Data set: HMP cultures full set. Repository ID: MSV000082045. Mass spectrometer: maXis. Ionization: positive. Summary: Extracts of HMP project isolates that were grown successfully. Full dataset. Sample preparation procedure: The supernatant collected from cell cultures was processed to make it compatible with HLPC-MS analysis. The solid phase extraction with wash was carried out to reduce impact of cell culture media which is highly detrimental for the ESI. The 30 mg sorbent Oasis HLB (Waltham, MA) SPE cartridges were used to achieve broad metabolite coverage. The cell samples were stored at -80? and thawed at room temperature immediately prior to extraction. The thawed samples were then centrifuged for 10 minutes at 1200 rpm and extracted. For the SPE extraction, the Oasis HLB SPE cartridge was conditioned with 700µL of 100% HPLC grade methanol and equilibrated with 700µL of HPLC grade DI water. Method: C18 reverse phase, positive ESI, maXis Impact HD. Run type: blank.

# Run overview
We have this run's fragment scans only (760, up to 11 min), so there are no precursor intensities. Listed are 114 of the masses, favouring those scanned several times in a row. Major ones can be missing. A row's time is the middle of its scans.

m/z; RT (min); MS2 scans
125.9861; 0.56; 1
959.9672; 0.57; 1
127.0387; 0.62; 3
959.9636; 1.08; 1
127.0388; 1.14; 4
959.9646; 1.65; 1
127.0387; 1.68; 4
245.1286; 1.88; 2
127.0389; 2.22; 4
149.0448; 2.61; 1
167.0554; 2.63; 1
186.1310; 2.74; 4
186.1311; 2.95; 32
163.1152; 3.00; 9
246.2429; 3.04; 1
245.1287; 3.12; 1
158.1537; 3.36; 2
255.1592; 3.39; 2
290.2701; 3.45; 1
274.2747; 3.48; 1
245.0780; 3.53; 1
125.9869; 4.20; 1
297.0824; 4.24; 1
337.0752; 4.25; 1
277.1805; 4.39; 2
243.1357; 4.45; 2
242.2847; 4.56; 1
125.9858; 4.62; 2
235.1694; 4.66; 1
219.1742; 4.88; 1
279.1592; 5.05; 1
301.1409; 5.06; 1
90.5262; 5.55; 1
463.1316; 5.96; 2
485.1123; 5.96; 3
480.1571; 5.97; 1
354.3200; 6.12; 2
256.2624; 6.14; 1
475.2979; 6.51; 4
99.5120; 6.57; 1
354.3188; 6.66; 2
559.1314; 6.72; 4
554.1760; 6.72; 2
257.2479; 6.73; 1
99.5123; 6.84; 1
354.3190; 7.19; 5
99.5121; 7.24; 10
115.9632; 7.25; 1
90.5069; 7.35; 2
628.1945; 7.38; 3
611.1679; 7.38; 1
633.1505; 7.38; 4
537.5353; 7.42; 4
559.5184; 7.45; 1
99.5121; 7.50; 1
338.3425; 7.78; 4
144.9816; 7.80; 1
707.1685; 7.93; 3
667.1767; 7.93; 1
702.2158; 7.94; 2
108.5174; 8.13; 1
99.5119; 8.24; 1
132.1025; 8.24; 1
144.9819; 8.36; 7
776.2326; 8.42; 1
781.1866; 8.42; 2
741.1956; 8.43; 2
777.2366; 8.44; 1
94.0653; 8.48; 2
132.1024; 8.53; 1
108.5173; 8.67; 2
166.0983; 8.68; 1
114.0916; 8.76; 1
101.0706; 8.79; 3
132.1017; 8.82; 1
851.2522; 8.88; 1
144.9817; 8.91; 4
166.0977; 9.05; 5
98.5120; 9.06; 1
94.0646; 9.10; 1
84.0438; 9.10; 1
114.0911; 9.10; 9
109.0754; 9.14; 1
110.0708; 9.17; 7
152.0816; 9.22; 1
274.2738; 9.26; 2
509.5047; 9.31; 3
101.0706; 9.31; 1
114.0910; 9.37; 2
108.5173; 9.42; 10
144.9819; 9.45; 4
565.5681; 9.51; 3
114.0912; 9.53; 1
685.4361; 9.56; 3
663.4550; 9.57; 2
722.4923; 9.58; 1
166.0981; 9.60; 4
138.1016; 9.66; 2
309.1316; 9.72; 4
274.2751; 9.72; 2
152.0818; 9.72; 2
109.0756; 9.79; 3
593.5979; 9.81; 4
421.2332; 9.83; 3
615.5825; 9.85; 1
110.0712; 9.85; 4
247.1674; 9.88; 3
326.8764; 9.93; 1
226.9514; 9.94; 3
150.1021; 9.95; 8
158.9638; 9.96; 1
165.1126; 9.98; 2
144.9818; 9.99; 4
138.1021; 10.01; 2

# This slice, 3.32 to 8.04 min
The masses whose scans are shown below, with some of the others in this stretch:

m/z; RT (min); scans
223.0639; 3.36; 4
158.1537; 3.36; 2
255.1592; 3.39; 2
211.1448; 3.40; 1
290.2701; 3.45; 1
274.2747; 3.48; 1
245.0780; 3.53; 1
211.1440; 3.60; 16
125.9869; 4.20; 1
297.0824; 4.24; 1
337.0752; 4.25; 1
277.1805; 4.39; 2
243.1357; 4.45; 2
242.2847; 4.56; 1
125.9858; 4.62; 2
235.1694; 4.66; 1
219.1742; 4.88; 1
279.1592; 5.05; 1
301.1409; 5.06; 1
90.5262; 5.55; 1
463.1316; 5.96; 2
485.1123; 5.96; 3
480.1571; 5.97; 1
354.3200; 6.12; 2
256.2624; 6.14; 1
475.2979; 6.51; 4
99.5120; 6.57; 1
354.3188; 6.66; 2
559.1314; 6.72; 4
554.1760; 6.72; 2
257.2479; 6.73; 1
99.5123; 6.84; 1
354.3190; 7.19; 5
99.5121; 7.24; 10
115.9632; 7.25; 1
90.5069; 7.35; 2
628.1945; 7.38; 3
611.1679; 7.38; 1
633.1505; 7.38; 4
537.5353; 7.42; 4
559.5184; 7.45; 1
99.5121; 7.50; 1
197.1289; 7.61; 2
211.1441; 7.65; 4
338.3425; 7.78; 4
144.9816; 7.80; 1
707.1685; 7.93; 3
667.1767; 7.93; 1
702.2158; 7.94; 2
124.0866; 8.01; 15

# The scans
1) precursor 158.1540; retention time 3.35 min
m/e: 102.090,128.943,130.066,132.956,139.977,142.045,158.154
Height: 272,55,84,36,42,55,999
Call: C9H20NO+; most likely C9H19NO as [M+H]+. No structure assigned.

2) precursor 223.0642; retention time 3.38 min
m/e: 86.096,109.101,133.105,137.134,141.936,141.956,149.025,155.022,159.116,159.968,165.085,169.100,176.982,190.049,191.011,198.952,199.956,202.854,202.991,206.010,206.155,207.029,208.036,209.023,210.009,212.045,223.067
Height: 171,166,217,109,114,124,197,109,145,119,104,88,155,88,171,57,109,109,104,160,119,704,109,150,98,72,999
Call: Likely siloxane background ion. A better scan would help confirm this.

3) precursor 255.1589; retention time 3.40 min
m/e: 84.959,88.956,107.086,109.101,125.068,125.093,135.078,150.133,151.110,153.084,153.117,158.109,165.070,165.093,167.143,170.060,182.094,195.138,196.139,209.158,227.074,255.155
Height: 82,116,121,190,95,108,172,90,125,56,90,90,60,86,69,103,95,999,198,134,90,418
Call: Tentative composition C14H23O4+. A better scan would help confirm this.
Peak assignments:
  107.086 C8H11+
  109.101 C8H13+
  167.143 C11H19O+
  195.138 C12H19O2+

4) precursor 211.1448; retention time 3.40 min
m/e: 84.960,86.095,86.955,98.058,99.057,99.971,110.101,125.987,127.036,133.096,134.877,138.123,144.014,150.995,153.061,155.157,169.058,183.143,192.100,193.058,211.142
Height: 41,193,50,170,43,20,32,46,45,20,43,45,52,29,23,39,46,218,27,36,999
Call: Tentative composition C11H19N2O2+.

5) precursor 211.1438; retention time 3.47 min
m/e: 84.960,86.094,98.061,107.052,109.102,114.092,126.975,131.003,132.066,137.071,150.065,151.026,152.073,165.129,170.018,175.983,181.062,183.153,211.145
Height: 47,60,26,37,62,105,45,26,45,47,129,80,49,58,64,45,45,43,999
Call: C11H19N2O2+; most likely C11H18N2O2 as [M+H]+. No structure assigned.

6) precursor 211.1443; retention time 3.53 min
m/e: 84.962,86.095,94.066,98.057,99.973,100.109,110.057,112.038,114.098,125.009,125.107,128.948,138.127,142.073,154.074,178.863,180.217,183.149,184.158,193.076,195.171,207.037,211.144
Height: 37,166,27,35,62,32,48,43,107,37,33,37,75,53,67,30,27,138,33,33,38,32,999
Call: C11H19N2O2+; most likely C11H18N2O2 as [M+H]+. No structure assigned.

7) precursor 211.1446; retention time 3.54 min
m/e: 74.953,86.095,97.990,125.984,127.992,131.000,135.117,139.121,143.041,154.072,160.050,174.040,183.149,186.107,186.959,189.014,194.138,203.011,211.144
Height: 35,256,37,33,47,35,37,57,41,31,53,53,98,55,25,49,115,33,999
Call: C11H19N2O2+; most likely C11H18N2O2 as [M+H]+. No structure assigned.

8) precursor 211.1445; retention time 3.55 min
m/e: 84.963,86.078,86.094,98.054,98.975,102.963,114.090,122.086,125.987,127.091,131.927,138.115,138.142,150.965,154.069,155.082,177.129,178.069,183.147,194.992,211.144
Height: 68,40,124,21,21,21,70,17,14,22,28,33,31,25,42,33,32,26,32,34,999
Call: The ion is C11H19N2O2+.

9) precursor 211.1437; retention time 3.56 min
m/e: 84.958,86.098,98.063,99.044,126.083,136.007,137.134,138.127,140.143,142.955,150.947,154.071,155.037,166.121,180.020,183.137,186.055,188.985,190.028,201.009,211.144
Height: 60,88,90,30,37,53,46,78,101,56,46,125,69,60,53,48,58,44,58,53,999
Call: C11H19N2O2+; most likely C11H18N2O2 as [M+H]+. No structure assigned.

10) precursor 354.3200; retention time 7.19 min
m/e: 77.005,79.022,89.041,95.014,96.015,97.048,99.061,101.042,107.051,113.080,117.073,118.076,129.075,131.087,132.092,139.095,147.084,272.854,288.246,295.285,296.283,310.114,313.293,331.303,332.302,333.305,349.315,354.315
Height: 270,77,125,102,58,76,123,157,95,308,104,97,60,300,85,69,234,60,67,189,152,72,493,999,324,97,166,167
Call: Fragments with one fitting formula: 95.014 C5H3O2+.

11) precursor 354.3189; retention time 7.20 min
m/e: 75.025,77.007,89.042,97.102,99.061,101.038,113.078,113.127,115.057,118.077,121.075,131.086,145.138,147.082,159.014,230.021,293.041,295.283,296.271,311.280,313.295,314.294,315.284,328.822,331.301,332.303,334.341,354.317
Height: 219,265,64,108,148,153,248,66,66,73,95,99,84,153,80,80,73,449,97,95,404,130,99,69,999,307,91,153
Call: Fragments with one fitting formula: 121.075 C7H9N2+, 101.038 C8H5+, 97.102 C7H13+.

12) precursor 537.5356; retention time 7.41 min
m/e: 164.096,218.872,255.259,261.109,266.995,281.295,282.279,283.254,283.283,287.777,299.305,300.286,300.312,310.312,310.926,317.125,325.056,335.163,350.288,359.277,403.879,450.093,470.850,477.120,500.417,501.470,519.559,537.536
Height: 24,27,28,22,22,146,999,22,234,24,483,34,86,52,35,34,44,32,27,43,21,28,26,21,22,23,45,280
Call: [M+H]+ of C34H68N2O2; a weak lead is N-[2-(hexadecanoylamino)ethyl]hexadecanamide, CCCCCCCCCCCCCCCC(=O)NCCNC(=O)CCCCCCCCCCCCCCC or something close to it. A better scan would help confirm this.
Peak assignments:
  281.295 C18H37N2+
  282.279 C18H36NO+
  299.305 C18H39N2O+
  537.536 precursor

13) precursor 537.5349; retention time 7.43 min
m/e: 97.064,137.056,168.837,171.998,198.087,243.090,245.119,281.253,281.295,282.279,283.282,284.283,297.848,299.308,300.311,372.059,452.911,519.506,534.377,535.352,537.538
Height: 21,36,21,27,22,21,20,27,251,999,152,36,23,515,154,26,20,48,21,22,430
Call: [M+H]+ of C34H68N2O2; a weak lead is N-[2-(hexadecanoylamino)ethyl]hexadecanamide, CCCCCCCCCCCCCCCC(=O)NCCNC(=O)CCCCCCCCCCCCCCC or something close to it. A better scan would help confirm this.
Peak assignments:
  281.295 C18H37N2+
  282.279 C18H36NO+
  537.538 precursor

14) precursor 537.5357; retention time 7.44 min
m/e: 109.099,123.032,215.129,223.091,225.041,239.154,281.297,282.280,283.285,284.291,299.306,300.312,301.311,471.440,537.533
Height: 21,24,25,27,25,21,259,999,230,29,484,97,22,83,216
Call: [M+H]+ of C34H68N2O2; a weak lead is N-[2-(hexadecanoylamino)ethyl]hexadecanamide, CCCCCCCCCCCCCCCC(=O)NCCNC(=O)CCCCCCCCCCCCCCC or something close to it. Likely class: Fatty Acyls.
Peak assignments:
  282.280 C18H36NO+
  299.306 C18H39N2O+
  537.533 precursor

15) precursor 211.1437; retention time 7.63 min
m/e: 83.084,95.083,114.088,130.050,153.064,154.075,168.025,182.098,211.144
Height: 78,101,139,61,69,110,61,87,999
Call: The ion is C11H19N2O2+. A better scan would help confirm this.

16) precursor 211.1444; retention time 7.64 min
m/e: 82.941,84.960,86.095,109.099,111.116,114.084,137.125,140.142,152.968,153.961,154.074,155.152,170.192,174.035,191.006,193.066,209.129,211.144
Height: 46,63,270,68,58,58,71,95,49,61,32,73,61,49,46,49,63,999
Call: Tentative composition C11H19N2O2+.

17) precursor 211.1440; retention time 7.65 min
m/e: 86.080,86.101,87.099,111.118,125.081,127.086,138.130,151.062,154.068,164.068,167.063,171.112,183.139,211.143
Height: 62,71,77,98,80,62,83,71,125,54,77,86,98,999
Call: C11H19N2O2+; most likely C11H18N2O2 as [M+H]+. No structure assigned.

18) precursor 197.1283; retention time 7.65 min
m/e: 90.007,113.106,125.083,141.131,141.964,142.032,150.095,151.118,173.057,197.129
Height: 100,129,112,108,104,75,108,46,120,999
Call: Tentative composition C10H17N2O2+.

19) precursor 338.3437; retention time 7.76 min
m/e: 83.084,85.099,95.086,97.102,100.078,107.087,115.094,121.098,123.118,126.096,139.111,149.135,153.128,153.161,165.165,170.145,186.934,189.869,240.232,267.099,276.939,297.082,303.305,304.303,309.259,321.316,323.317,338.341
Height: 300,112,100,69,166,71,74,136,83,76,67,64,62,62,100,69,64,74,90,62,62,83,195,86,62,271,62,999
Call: A weak lead: FA 22:1 amide, C22H43NO, [M+H]+.

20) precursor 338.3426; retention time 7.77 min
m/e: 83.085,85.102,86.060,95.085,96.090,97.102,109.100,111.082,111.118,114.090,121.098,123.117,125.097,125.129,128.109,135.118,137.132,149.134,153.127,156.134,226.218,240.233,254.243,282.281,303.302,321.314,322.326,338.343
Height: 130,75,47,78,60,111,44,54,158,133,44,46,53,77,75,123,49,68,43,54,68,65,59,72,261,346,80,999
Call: Likely the lipid FA 22:1 amide (C22H43NO, [M+H]+).
Peak assignments:
  83.085 C6H11+
  85.102 C6H13+
  86.060 C4H8NO+
  95.085 C7H11+
  97.102 C7H13+
  111.118 C8H15+
  114.090 C6H12NO+
  123.117 C9H15+
  137.132 C10H17+
  153.127 C10H17O+
  303.302 C22H39+
  321.314 C22H41O+
  338.343 precursor

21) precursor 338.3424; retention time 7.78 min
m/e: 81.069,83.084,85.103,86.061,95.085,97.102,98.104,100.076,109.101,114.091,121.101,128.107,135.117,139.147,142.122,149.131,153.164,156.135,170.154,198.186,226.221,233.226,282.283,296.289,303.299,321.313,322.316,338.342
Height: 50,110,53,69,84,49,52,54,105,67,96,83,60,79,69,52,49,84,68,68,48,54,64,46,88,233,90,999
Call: A weak lead: FA 22:1 amide, C22H43NO, [M+H]+.
Peak assignments:
  81.069 C6H9+
  86.061 C4H8NO+
  95.085 C7H11+
  100.076 C5H10NO+
  109.101 C8H13+
  114.091 C6H12NO+
  121.101 C9H13+
  128.107 C7H14NO+
  135.117 C10H15+
  139.147 C10H19+
  142.122 C8H16NO+
  153.164 C11H21+
  170.154 C10H20NO+
  198.186 C12H24NO+
  321.313 C22H41O+
  338.342 precursor

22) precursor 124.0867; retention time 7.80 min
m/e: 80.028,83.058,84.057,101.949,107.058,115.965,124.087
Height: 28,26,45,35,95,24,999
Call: Tentative composition C6H10N3+.

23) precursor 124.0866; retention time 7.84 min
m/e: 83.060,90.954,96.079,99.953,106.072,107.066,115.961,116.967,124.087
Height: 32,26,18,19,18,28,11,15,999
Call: The ion is C6H10N3+.

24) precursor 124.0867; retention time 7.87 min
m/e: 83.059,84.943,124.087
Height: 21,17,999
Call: Tentative composition C6H10N3+. A better scan would help confirm this.
Peak assignments:
  83.059 C4H7N2+
  124.087 precursor

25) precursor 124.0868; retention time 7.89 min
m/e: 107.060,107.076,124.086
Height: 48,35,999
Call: C6H10N3+; most likely C6H9N3 as [M+H]+. No structure assigned. A better scan would help confirm this.
Peak assignments:
  107.060 C6H7N2+
  124.086 precursor
Structure candidates for C6H9N3 [M+H]+, most likely first:
  2-amino-4,6-dimethylpyrimidine, Cc1cc(C)nc(N)n1, p=35%
  benzene-1,3,5-triamine, Nc1cc(N)cc(N)c1, p=10%
  benzene-1,2,4-triamine, Nc1ccc(N)c(N)c1, p=5%
  not listed, p=50%

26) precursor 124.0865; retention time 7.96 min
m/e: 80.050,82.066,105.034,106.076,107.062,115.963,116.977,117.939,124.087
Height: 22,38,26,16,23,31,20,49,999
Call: C6H10N3+; most likely C6H9N3 as [M+H]+. No structure assigned.

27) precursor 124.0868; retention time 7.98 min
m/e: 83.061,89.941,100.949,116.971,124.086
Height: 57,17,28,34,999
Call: The ion is C6H10N3+.

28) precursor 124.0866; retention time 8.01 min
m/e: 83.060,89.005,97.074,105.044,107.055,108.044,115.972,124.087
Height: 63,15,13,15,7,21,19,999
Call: The ion is C6H10N3+.

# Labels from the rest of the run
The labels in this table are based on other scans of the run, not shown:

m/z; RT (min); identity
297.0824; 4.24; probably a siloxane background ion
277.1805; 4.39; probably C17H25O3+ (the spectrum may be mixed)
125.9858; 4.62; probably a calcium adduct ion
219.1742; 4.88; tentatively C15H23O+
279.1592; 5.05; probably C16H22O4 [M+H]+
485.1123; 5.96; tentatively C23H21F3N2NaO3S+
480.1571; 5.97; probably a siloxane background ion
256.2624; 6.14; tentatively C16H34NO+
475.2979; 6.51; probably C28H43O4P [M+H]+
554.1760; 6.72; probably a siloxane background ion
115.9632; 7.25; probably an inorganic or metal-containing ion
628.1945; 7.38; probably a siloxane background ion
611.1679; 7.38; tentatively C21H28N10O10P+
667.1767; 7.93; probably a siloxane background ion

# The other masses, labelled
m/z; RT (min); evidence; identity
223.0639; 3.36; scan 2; probably a siloxane background ion
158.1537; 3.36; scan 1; probably C9H19NO [M+H]+
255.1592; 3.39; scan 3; tentatively C14H23O4+
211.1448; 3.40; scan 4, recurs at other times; tentatively C11H19N2O2+ (perhaps background, or a peak's tail)
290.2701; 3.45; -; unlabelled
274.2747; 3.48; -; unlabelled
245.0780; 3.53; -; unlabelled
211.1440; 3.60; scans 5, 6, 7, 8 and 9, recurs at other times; probably C11H18N2O2 [M+H]+ (perhaps background, or a peak's tail)
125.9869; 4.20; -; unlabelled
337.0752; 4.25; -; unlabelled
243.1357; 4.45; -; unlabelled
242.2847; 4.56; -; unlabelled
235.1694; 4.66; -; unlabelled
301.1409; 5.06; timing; probably [M+Na]+ of the molecule that gives 279.1592 (C16H22O4)
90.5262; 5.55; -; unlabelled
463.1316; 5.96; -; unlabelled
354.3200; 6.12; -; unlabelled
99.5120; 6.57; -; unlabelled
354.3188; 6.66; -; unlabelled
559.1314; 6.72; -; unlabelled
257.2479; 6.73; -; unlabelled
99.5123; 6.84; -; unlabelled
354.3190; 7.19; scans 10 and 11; unlabelled
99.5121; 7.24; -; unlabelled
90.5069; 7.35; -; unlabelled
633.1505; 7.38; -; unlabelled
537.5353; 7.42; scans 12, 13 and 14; tentatively N-[2-(hexadecanoylamino)ethyl]hexadecanamide or an isomer, C34H68N2O2 [M+H]+, usually a lab contaminant
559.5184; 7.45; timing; probably [M+Na]+ of the molecule that gives 537.5353 (tentatively N-[2-(hexadecanoylamino)ethyl]hexadecanamide or an isomer), usually a lab contaminant
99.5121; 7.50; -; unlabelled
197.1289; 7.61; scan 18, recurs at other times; tentatively C10H17N2O2+ (perhaps background, or a peak's tail)
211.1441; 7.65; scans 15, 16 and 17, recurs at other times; probably C11H18N2O2 [M+H]+ (perhaps background, or a peak's tail)
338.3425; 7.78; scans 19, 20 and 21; likely FA 22:1 amide, C22H43NO [M+H]+, usually a lab contaminant
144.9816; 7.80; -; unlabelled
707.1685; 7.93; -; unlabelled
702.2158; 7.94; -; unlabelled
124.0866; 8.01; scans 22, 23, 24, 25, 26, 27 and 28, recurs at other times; probably C6H9N3 [M+H]+ (perhaps background, or a peak's tail)

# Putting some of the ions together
- At 5.05 min, 2 masses probably come from one molecule, C16H22O4: 279.1592 [M+H]+ and 301.1409 [M+Na]+.
- At 7.42 min, 2 masses probably come from one molecule, tentatively N-[2-(hexadecanoylamino)ethyl]hexadecanamide or an isomer (C34H68N2O2), usually a lab contaminant: 537.5353 [M+H]+ and 559.5184 [M+Na]+.